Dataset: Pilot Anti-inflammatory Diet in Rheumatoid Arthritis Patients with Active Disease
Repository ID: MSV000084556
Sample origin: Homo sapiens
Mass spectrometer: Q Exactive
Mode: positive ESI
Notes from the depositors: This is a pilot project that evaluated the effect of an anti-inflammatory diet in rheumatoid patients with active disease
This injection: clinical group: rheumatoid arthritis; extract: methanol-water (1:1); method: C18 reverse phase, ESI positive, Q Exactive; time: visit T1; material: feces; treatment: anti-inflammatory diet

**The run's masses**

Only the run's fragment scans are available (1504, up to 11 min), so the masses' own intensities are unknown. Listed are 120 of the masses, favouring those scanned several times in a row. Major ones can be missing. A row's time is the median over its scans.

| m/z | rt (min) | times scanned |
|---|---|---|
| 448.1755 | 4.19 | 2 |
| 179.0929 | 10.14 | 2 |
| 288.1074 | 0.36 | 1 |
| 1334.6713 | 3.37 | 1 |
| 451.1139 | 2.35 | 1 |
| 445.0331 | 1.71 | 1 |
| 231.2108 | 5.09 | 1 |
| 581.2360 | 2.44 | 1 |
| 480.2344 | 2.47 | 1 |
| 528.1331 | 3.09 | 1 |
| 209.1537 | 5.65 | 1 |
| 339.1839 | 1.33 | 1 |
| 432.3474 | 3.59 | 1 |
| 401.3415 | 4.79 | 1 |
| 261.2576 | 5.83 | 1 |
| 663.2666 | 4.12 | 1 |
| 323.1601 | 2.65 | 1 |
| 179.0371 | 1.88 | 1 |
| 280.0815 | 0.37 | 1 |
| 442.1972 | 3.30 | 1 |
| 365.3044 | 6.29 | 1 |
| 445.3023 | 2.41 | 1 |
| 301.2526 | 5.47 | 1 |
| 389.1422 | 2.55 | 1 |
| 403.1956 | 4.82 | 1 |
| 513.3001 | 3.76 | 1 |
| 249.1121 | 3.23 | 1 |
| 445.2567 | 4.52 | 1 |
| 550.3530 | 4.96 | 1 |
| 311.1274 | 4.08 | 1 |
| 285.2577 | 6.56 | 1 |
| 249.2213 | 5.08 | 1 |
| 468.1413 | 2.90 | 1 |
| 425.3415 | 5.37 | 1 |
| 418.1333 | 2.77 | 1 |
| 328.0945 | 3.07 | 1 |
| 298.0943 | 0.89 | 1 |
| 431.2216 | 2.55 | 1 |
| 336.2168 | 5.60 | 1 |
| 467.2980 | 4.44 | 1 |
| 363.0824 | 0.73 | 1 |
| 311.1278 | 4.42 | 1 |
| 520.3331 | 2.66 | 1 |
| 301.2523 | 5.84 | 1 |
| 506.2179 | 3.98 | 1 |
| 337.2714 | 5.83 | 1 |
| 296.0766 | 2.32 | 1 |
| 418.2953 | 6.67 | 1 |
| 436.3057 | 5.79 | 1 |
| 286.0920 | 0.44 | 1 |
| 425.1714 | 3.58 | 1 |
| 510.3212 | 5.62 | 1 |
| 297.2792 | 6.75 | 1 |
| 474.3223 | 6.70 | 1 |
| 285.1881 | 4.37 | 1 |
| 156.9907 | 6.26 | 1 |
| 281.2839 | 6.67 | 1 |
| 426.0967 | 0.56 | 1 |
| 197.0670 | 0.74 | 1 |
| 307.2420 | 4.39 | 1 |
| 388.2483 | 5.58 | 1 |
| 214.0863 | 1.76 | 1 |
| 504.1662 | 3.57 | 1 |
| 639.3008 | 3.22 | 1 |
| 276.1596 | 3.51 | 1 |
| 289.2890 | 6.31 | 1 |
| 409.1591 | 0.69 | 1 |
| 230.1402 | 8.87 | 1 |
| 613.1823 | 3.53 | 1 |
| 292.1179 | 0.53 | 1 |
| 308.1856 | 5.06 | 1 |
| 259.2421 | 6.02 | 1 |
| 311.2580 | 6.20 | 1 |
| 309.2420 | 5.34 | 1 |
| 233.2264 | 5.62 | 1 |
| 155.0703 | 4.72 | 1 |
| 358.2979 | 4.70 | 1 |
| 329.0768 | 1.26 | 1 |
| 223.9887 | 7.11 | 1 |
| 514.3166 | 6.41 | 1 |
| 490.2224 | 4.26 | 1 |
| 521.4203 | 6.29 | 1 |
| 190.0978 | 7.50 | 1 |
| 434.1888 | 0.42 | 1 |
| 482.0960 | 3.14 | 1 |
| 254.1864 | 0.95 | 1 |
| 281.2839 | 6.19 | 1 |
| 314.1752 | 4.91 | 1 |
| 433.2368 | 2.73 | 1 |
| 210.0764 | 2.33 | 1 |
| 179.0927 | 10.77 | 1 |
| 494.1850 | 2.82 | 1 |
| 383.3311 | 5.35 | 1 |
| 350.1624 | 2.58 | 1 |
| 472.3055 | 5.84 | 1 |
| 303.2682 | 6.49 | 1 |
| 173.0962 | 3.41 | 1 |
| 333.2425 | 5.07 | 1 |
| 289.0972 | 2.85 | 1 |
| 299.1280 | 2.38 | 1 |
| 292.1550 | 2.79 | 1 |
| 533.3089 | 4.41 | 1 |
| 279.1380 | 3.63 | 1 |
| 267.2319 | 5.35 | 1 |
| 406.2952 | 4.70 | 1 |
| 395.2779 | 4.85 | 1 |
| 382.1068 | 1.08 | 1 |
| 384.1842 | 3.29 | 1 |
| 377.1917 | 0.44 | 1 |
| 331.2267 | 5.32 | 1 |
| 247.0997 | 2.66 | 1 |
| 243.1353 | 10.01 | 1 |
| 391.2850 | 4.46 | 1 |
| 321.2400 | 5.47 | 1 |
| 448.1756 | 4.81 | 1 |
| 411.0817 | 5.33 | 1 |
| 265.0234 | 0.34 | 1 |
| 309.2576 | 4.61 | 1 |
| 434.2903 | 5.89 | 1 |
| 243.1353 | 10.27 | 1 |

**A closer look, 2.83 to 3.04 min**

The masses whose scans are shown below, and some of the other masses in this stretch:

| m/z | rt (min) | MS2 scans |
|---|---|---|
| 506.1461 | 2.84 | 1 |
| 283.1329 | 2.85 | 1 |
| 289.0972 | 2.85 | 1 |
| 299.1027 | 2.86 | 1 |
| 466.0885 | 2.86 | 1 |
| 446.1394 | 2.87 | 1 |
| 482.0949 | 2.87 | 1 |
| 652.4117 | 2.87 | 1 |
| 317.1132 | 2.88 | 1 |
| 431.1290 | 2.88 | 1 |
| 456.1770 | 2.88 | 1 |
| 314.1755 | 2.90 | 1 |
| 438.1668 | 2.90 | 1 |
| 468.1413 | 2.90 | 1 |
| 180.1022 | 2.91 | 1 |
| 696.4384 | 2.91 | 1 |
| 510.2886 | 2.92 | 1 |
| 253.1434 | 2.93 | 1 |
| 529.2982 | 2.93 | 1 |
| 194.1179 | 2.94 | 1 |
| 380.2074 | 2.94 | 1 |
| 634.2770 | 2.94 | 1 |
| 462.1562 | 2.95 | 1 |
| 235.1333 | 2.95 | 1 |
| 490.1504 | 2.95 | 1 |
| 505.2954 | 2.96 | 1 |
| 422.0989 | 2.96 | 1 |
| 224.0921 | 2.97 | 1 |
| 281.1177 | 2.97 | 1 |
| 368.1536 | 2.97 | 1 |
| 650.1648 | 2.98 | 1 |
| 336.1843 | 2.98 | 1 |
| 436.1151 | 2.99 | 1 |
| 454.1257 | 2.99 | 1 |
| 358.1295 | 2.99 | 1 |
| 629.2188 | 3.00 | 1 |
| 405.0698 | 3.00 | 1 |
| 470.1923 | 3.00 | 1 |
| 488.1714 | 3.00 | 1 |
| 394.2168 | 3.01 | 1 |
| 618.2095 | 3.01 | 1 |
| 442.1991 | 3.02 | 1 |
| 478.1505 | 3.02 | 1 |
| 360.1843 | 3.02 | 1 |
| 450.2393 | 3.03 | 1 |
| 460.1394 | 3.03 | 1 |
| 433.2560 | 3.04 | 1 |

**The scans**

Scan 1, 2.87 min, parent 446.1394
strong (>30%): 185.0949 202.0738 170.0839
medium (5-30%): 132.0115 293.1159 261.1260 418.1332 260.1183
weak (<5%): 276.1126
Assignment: No annotation.

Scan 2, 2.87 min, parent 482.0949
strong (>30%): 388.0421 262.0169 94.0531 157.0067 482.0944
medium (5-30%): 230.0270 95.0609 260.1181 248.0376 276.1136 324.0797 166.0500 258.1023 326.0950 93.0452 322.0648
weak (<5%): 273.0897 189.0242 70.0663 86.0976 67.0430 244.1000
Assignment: Tentatively O=S(=O)(Nc1ccccn1)c1ccc(Nc2ccc(S(=O)(=O)Nc3ccccn3)cc2)cc1 or a related isomer (C22H19N5O4S2, [M+H]+). Estimated probability 0.52.
Peaks:
- 482.0944 = C22H20N5O4S2+ precursor
- 388.0421 = C17H14N3O4S2+ (C5H6N2 lost)
- 262.0169 = C12H8NO4S+
- 248.0376 = C12H10NO3S+
- 166.0500 = C8H8NO3+
- 157.0067 = C5H5N2O2S+
- 95.0609 = C5H7N2+
- 94.0531 = C5H6N2+•
- 93.0452 = C5H5N2+
Candidates for C22H19N5O4S2 [M+H]+, with the chance of each:
- O=S(=O)(Nc1ccccn1)c1ccc(Nc2ccc(S(=O)(=O)Nc3ccccn3)cc2)cc1, p=0.40
- not listed, p=0.60

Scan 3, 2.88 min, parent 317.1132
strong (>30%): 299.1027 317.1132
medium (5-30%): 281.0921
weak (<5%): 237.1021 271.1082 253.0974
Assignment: Ion formula C16H17N2O5+; adduct and structure open. Estimated probability 1.00.
Peaks:
- 317.1132 = C16H17N2O5+ precursor
- 299.1027 = C16H15N2O4+ (H2O lost)
- 281.0921 = C16H13N2O3+ (2 H2O lost)

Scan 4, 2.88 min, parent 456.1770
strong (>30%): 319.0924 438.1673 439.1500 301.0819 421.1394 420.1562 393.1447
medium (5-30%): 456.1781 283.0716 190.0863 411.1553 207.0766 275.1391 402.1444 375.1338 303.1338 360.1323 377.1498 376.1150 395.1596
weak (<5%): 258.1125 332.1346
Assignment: Ion formula C23H26N3O7+; adduct and structure open. Estimated probability 0.99.
Peaks:
- 456.1781 = C23H26N3O7+ precursor
- 439.1500 = C23H23N2O7+ (NH3 lost)
- 438.1673 = C23H24N3O6+ (H2O lost)
- 421.1394 = C23H21N2O6+ (H2O + NH3 lost)
- 420.1562 = C23H22N3O5+ (2 H2O lost)
- 411.1553 = C22H23N2O6+ (CH3NO lost)
- 393.1447 = C22H21N2O5+ (CH5NO2 lost)
- 377.1498 = C22H21N2O4+ (CH5NO3 lost)
- 376.1150 = C17H18N3O7+ (C6H8 lost)
- 375.1338 = C22H19N2O4+
- 319.0924 = C15H15N2O6+ (C8H11NO lost)
- 303.1338 = C16H19N2O4+ (C7H7NO3 lost)
- 301.0819 = C15H13N2O5+ (C8H13NO2 lost)
- 283.0716 = C15H11N2O4+ (C8H15NO3 lost)
- 275.1391 = C15H19N2O3+ (C8H7NO4 lost)
- 207.0766 = C10H11N2O3+
- 190.0863 = C11H12NO2+
Candidates for C23H25N3O7 [M+H]+, with the chance of each:
- CN(C)c1ccc(O)c2c(O)c3c(cc12)CC1C(N(C)C)C(=O)C(C(N)=O)=C(O)C1(O)C3=O, p=0.12
- NC(=O)C1=C(O)C2(O)C(=O)C3=C(O)c4c(O)ccc(N5CCCC5)c4CC3CC2C(N)C1=O, p=0.07
- not listed, p=0.81

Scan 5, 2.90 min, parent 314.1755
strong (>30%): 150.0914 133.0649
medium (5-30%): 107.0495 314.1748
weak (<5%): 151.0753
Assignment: Best ion formula, uncertain: C19H24NO3+. Estimated probability 0.80.
Peaks:
- 314.1748 = C19H24NO3+ precursor
- 150.0914 = C9H12NO+ (C10H12O2 lost)
- 133.0649 = C9H9O+ (C10H15NO2 lost)
- 107.0495 = C7H7O+

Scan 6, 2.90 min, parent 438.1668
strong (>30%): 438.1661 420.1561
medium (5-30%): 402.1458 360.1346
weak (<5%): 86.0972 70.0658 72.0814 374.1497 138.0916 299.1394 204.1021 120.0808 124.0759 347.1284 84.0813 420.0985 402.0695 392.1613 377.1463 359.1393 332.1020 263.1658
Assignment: Losses from the precursor: H2O to 420.1561, 2 H2O to 402.1458. Small ions: 138.0916 C8H12NO+, 124.0759 C7H10NO+, 120.0808 C8H10N+, 84.0813 C5H10N+. Ranked ion formulas (unconfirmed): C23H24N3O6+ 0.42.

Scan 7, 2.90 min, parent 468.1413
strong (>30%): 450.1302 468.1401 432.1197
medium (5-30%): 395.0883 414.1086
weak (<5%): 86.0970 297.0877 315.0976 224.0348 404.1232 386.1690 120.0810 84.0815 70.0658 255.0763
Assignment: Ranked ion formulas (unconfirmed): C23H22N3O8+ 0.22.

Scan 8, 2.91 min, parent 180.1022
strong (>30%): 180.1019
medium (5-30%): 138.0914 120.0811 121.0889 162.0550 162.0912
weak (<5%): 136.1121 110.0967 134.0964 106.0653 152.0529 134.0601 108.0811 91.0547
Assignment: Ion formula C10H14NO2+; adduct and structure open. Estimated probability 0.99.
Peaks:
- 180.1019 = C10H14NO2+ precursor
- 162.0912 = C10H12NO+ (H2O lost)
- 138.0914 = C8H12NO+ (C2H2O lost)
- 136.1121 = C9H14N+ (CO2 lost)
- 134.0964 = C9H12N+ (CH2O2 lost)
- 134.0601 = C8H8NO+ (C2H6O lost)
- 121.0889 = C8H11N+•
- 120.0811 = C8H10N+ (C2H4O2 lost)
- 110.0967 = C7H12N+ (C3H2O2 lost)
- 108.0811 = C7H10N+ (C3H4O2 lost)
- 106.0653 = C7H8N+ (C3H6O2 lost)

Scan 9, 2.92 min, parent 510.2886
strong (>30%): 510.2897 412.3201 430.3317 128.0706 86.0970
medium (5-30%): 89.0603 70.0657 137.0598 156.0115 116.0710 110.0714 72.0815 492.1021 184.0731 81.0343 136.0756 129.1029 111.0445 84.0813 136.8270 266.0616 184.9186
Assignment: Losses from the precursor: SO3 to 430.3317. Ranked ion formulas (unconfirmed): C27H44NO6S+ 0.62. Assuming C27H44NO6S+: fragments: 430.3317 C27H44NO3+, 156.0115 C6H6NO2S+, 137.0598 C8H9O2+, 136.0756 C8H10NO+, 128.0706 C6H10NO2+, 116.0710 C5H10NO2+, 111.0445 C6H7O2+, 86.0970 C5H12N+, 84.0813 C5H10N+, 81.0343 C5H5O+, 72.0815 C4H10N+, 70.0657 C4H8N+.

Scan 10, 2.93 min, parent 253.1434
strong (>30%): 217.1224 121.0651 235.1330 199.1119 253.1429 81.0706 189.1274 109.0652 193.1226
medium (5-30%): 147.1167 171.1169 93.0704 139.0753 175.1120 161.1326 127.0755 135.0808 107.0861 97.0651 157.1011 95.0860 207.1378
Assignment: Ion formula C14H21O4+; adduct and structure open. Estimated probability 1.00.
Peaks:
- 253.1429 = C14H21O4+ precursor
- 235.1330 = C14H19O3+ (H2O lost)
- 217.1224 = C14H17O2+ (2 H2O lost)
- 207.1378 = C13H19O2+ (CH2O2 lost)
- 199.1119 = C14H15O+ (3 H2O lost)
- 193.1226 = C12H17O2+ (C2H4O2 lost)
- 189.1274 = C13H17O+ (CH2O2 + H2O lost)
- 175.1120 = C12H15O+ (C2H6O3 lost)
- 171.1169 = C13H15+
- 161.1326 = C12H17+ (C2H4O4 lost)
- 157.1011 = C12H13+
- 147.1167 = C11H15+ (C3H6O4 lost)
- 139.0753 = C8H11O2+ (C6H10O2 lost)
- 135.0808 = C9H11O+ (C5H10O3 lost)
- 127.0755 = C7H11O2+ (C7H10O2 lost)
- 121.0651 = C8H9O+ (C6H12O3 lost)
- 109.0652 = C7H9O+ (C7H12O3 lost)
- 107.0861 = C8H11+ (C6H10O4 lost)
- 97.0651 = C6H9O+ (C8H12O3 lost)
- 95.0860 = C7H11+ (C7H10O4 lost)
- 93.0704 = C7H9+ (C7H12O4 lost)
- 81.0706 = C6H9+ (C8H12O4 lost)

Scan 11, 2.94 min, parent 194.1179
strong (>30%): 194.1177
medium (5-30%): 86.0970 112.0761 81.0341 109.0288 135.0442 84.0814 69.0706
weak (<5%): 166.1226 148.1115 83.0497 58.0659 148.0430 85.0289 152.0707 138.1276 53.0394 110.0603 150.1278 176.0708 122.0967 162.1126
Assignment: Likely formula C11H15NO2 ([M+H]+, ion C11H16NO2+). Estimated probability 0.71.
Peaks:
- 194.1177 = C11H16NO2+ precursor
- 166.1226 = C10H16NO+ (CO lost)
- 152.0707 = C8H10NO2+ (C3H6 lost)
- 148.1115 = C10H14N+ (CH2O2 lost)
- 138.1276 = C9H16N+ (C2O2 lost)
- 135.0442 = C8H7O2+ (C3H9N lost)
- 112.0761 = C6H10NO+ (C5H6O lost)
- 109.0288 = C6H5O2+ (C5H11N lost)
- 86.0970 = C5H12N+ (C6H4O2 lost)
- 85.0289 = C4H5O2+ (C7H11N lost)
- 84.0814 = C5H10N+ (C6H6O2 lost)
- 83.0497 = C5H7O+ (C6H9NO lost)
- 81.0341 = C5H5O+ (C6H11NO lost)
- 69.0706 = C5H9+ (C6H7NO2 lost)
- 58.0659 = C3H8N+ (C8H8O2 lost)
Candidates for C11H15NO2 [M+H]+, with the chance of each:
- 2-(furan-2-yl)-1-piperidin-1-ylethanone, O=C(Cc1ccco1)N1CCCCC1, p=0.45
- not listed, p=0.55

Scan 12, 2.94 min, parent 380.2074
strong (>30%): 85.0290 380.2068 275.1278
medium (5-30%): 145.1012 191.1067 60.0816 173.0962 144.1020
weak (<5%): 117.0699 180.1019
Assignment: Likely formula C20H29NO6 ([M+H]+, ion C20H30NO6+). Estimated probability 0.97. Likely class: Fatty Acyls.
Peaks:
- 380.2068 = C20H30NO6+ precursor
- 275.1278 = C16H19O4+ (C4H11NO2 lost)
- 191.1067 = C12H15O2+ (C8H15NO4 lost)
- 173.0962 = C12H13O+
- 145.1012 = C11H13+
- 144.1020 = C7H14NO2+
- 85.0290 = C4H5O2+
- 60.0816 = C3H10N+
Candidates for C20H29NO6 [M+H]+, with the chance of each:
- CC(Cc1ccc(C(C)C(=O)O)cc1)C(=O)OC(CC(=O)[O-])C[N+](C)(C)C (in silico), p=0.12
- CC(Cc1ccc(C(C)C(=O)OC(CC(=O)[O-])C[N+](C)(C)C)cc1)C(=O)O (in silico), p=0.06
- not listed, p=0.82

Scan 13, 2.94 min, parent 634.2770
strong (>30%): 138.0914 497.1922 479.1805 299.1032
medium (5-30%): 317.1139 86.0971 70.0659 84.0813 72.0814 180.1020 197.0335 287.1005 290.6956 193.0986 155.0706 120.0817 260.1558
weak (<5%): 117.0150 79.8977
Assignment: Small ions: 155.0706 C8H11O3+, 138.0914 C8H12NO+, 86.0971 C5H12N+, 84.0813 C5H10N+, 72.0814 C4H10N+. Commonly read as 86.0971 (leucine or isoleucine immonium), though other structures fit.

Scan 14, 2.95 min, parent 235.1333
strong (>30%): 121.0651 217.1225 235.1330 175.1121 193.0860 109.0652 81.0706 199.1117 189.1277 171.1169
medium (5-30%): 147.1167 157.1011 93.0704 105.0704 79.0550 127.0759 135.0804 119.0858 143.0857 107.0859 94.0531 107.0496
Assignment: Ion formula C14H19O3+; adduct and structure open. Estimated probability 1.00.
Peaks:
- 235.1330 = C14H19O3+ precursor
- 217.1225 = C14H17O2+ (H2O lost)
- 199.1117 = C14H15O+ (2 H2O lost)
- 193.0860 = C11H13O3+ (C3H6 lost)
- 189.1277 = C13H17O+ (CH2O2 lost)
- 175.1121 = C12H15O+ (C2H4O2 lost)
- 171.1169 = C13H15+ (CH2O2 + H2O lost)
- 157.1011 = C12H13+ (C2H6O3 lost)
- 147.1167 = C11H15+ (C3H4O3 lost)
- 143.0857 = C11H11+ (C3H8O3 lost)
- 135.0804 = C9H11O+ (C5H8O2 lost)
- 127.0759 = C7H11O2+ (C7H8O lost)
- 121.0651 = C8H9O+ (C6H10O2 lost)
- 119.0858 = C9H11+ (C5H8O3 lost)
- 109.0652 = C7H9O+ (C7H10O2 lost)
- 107.0859 = C8H11+ (C6H8O3 lost)
- 107.0496 = C7H7O+ (C7H12O2 lost)
- 105.0704 = C8H9+ (C6H10O3 lost)
- 93.0704 = C7H9+ (C7H10O3 lost)
- 81.0706 = C6H9+ (C8H10O3 lost)
- 79.0550 = C6H7+ (C8H12O3 lost)

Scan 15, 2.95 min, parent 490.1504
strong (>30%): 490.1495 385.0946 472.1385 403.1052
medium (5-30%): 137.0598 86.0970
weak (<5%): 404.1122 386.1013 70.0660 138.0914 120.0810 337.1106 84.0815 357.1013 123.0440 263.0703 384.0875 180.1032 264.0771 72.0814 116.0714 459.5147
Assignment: Small ions: 138.0914 C8H12NO+, 120.0810 C8H10N+, 86.0970 C5H12N+. Commonly read as 86.0970 (leucine or isoleucine immonium), though other structures fit.

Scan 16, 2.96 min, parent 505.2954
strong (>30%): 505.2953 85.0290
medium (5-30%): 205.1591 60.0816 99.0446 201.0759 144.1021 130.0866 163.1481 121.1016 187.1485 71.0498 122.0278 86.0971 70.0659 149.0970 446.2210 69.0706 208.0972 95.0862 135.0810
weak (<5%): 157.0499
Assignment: Small ions: 163.1481 C12H19+, 157.0499 C7H9O4+, 144.1021 C7H14NO2+, 135.0810 C9H11O+, 130.0866 C6H12NO2+, 121.1016 C9H13+, 99.0446 C5H7O2+, 85.0290 C4H5O2+. Commonly read as 85.0290 (the acylcarnitine marker), though other structures fit.

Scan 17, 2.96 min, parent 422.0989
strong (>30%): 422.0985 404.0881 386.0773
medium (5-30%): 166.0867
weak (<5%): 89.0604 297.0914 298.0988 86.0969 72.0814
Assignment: Losses from the precursor: H2O to 404.0881. Small ions: 166.0867 C9H12NO2+. Ranked ion formulas (unconfirmed): C21H16N3O7+ 0.29.

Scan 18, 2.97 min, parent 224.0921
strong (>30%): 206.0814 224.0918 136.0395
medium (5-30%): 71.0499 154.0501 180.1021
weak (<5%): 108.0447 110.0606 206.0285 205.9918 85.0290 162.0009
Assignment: Likely formula C11H13NO4 ([M+H]+, ion C11H14NO4+). Estimated probability 0.99.
Peaks:
- 224.0918 = C11H14NO4+ precursor
- 206.0814 = C11H12NO3+ (H2O lost)
- 180.1021 = C10H14NO2+ (CO2 lost)
- 154.0501 = C7H8NO3+ (C4H6O lost)
- 136.0395 = C7H6NO2+ (C4H8O2 lost)
- 110.0606 = C6H8NO+ (C5H6O3 lost)
- 108.0447 = C6H6NO+ (C5H8O3 lost)
- 71.0499 = C4H7O+ (C7H7NO3 lost)
Candidates for C11H13NO4 [M+H]+, with the chance of each:
- 5-(butanoylamino)-2-hydroxybenzoic acid, CCCC(=O)Nc1ccc(O)c(C(=O)O)c1, p=0.47
- 2-hydroxy-5-(2-methylpropanoylamino)benzoic acid, CC(C)C(=O)Nc1ccc(O)c(C(=O)O)c1, p=0.07
- not listed, p=0.46

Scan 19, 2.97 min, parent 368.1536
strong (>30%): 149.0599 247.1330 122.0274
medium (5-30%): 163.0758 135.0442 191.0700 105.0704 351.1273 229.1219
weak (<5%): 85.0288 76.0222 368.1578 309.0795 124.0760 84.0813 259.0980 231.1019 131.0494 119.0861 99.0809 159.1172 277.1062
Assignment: Likely formula C18H25NO5S ([M+H]+, ion C18H26NO5S+). Estimated probability 0.93.
Peaks:
- 351.1273 = C18H23O5S+ (NH3 lost)
- 247.1330 = C15H19O3+ (C3H7NO2S lost)
- 229.1219 = C15H17O2+ (C3H9NO3S lost)
- 191.0700 = C11H11O3+ (C7H15NO2S lost)
- 163.0758 = C10H11O2+
- 149.0599 = C9H9O2+
- 135.0442 = C8H7O2+
- 122.0274 = C3H8NO2S+
- 105.0704 = C8H9+
- 85.0288 = C4H5O2+

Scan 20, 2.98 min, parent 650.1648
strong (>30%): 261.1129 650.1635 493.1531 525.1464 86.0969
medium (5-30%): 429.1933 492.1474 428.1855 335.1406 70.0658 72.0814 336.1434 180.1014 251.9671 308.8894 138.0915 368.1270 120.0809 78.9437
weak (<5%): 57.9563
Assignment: Small ions: 138.0915 C8H12NO+, 120.0809 C8H10N+, 86.0969 C5H12N+, 72.0814 C4H10N+. Commonly read as 86.0969 (leucine or isoleucine immonium), though other structures fit.

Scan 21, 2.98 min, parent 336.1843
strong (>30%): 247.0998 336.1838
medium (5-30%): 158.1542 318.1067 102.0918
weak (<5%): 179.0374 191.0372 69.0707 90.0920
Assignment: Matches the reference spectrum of Hydroxychloroquine. Formula C18H26ClN3O, ion [M+H]+, structure CCN(CCO)CCCC(C)Nc1ccnc2cc(Cl)ccc12.
Peaks:
- 336.1838 = C18H27ClN3O+ precursor
- 247.0998 = C14H16ClN2+ (C4H11NO lost)
- 191.0372 = C10H8ClN2+ (C8H19NO lost)
- 179.0374 = C9H8ClN2+ (C9H19NO lost)
- 158.1542 = C9H20NO+ (C9H7ClN2 lost)
- 102.0918 = C5H12NO+
- 90.0920 = C4H12NO+
- 69.0707 = C5H9+

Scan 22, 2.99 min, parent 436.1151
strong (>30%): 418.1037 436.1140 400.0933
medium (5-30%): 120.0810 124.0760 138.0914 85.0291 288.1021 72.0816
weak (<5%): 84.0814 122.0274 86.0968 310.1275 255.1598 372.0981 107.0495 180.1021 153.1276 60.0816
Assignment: Small ions: 138.0914 C8H12NO+, 124.0760 C7H10NO+, 120.0810 C8H10N+. Commonly read as 120.0810 (phenylalanine immonium), though other structures fit. Ranked ion formulas (unconfirmed): C22H18N3O7+ 0.12.

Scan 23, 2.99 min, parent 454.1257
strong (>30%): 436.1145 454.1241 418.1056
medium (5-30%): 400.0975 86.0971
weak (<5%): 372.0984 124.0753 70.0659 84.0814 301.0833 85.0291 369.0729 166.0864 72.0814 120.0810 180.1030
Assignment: Losses from the precursor: 2 H2O to 418.1056. Small ions: 86.0971 C5H12N+.

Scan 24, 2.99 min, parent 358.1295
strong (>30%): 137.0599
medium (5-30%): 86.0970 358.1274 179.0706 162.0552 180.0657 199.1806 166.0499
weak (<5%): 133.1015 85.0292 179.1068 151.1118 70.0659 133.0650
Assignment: Ranked ion formulas (unconfirmed): C19H20NO6+ 0.72; C14H25NNaO6S+ 0.10. The first would be C19H19NO6 as [M+H]+. Assuming C19H20NO6+: fragment formulas: 180.0657 C9H10NO3+, 179.0706 C10H11O3+, 166.0499 C8H8NO3+, 162.0552 C9H8NO2+, 137.0599 C8H9O2+, 133.1015 C10H13+, 86.0970 C5H12N+, 85.0292 C4H5O2+.

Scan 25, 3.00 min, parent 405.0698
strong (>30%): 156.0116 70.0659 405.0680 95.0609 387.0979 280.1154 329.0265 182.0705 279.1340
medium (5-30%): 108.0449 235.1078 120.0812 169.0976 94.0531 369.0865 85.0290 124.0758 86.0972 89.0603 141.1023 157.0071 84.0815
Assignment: Likely Nc1ccc(S(=O)(=O)Nc2ccc(S(=O)(=O)Nc3ccccn3)cc2)cc1 (C17H16N4O4S2, [M+H]+). Estimated probability 0.72.
Peaks:
- 405.0680 = C17H17N4O4S2+ precursor
- 157.0071 = C5H5N2O2S+
- 156.0116 = C6H6NO2S+
- 124.0758 = C7H10NO+
- 120.0812 = C8H10N+
- 108.0449 = C6H6NO+
- 95.0609 = C5H7N2+
- 94.0531 = C5H6N2+•
- 85.0290 = C4H5O2+
- 84.0815 = C5H10N+
- 70.0659 = C4H8N+
Candidates for C17H16N4O4S2 [M+H]+, with the chance of each:
- Nc1ccc(S(=O)(=O)Nc2ccc(S(=O)(=O)Nc3ccccn3)cc2)cc1, p=0.72
- not listed, p=0.28

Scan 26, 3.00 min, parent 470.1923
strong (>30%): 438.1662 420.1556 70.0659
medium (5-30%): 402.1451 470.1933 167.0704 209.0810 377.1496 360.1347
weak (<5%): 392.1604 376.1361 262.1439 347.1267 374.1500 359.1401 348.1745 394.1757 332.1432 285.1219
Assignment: Likely formula C24H27N3O7 ([M+H]+, ion C24H28N3O7+). Estimated probability 0.94.
Peaks:
- 470.1933 = C24H28N3O7+ precursor
- 438.1662 = C23H24N3O6+ (CH4O lost)
- 420.1556 = C23H22N3O5+
- 402.1451 = C23H20N3O4+
- 392.1604 = C22H22N3O4+ (C2H6O3 lost)
- 377.1496 = C22H21N2O4+ (C2H7NO3 lost)
- 360.1347 = C21H18N3O3+
- 209.0810 = C11H13O4+
- 167.0704 = C9H11O3+
- 70.0659 = C4H8N+

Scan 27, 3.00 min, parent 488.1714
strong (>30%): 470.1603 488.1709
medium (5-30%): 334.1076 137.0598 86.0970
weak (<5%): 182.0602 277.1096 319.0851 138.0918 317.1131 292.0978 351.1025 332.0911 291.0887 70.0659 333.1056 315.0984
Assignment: Small ions: 86.0970 C5H12N+.

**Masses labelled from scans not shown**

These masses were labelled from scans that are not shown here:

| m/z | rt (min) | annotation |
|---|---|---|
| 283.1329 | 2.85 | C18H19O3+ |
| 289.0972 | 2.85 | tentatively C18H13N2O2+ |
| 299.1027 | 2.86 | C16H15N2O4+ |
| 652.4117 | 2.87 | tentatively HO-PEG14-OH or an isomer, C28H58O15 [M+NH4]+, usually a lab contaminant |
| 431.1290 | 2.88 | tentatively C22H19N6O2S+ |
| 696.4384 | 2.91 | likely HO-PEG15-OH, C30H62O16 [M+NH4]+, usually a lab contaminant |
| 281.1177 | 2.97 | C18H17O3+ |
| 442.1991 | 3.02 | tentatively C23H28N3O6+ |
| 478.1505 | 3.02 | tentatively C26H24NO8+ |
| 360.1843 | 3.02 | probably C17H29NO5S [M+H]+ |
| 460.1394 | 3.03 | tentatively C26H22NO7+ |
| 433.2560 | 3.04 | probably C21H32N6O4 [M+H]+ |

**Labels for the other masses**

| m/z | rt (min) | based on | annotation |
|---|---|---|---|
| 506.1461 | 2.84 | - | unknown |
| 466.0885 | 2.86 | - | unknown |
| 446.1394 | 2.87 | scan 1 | unknown |
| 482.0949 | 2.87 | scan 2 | tentatively O=S(=O)(Nc1ccccn1)c1ccc(Nc2ccc(S(=O)(=O)Nc3ccccn3)cc2)cc1 or an isomer, C22H19N5O4S2 [M+H]+, often an added standard |
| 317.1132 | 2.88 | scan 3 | C16H17N2O5+ |
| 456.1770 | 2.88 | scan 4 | C23H26N3O7+ |
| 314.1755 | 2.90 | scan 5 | tentatively C19H24NO3+ |
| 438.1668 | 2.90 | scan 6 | unknown |
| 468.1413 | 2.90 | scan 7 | unknown |
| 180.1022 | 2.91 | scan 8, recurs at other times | C10H14NO2+ (perhaps background, or a peak's tail) |
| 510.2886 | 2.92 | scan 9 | unknown |
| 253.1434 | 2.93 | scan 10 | C14H21O4+ |
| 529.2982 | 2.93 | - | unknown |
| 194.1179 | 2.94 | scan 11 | probably C11H15NO2 [M+H]+ |
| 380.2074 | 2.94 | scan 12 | probably C20H29NO6 [M+H]+ |
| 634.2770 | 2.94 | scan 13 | unknown |
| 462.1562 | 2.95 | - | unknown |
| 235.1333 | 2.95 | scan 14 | C14H19O3+ |
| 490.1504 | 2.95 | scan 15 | unknown |
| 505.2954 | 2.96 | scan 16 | unknown |
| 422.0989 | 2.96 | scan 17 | unknown |
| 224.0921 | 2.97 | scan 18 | probably C11H13NO4 [M+H]+ |
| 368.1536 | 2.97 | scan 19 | probably C18H25NO5S [M+H]+ |
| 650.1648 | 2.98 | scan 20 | unknown |
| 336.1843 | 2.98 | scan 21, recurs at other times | putatively Hydroxychloroquine, C18H26ClN3O [M+H]+ (perhaps background, or a peak's tail) |
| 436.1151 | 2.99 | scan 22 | unknown |
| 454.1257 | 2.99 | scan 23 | unknown |
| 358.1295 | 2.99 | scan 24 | unknown |
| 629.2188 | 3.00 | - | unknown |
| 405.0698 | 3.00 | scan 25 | likely Nc1ccc(S(=O)(=O)Nc2ccc(S(=O)(=O)Nc3ccccn3)cc2)cc1, C17H16N4O4S2 [M+H]+, often an added standard |
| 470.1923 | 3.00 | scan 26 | probably C24H27N3O7 [M+H]+ |
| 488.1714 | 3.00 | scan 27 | unknown |
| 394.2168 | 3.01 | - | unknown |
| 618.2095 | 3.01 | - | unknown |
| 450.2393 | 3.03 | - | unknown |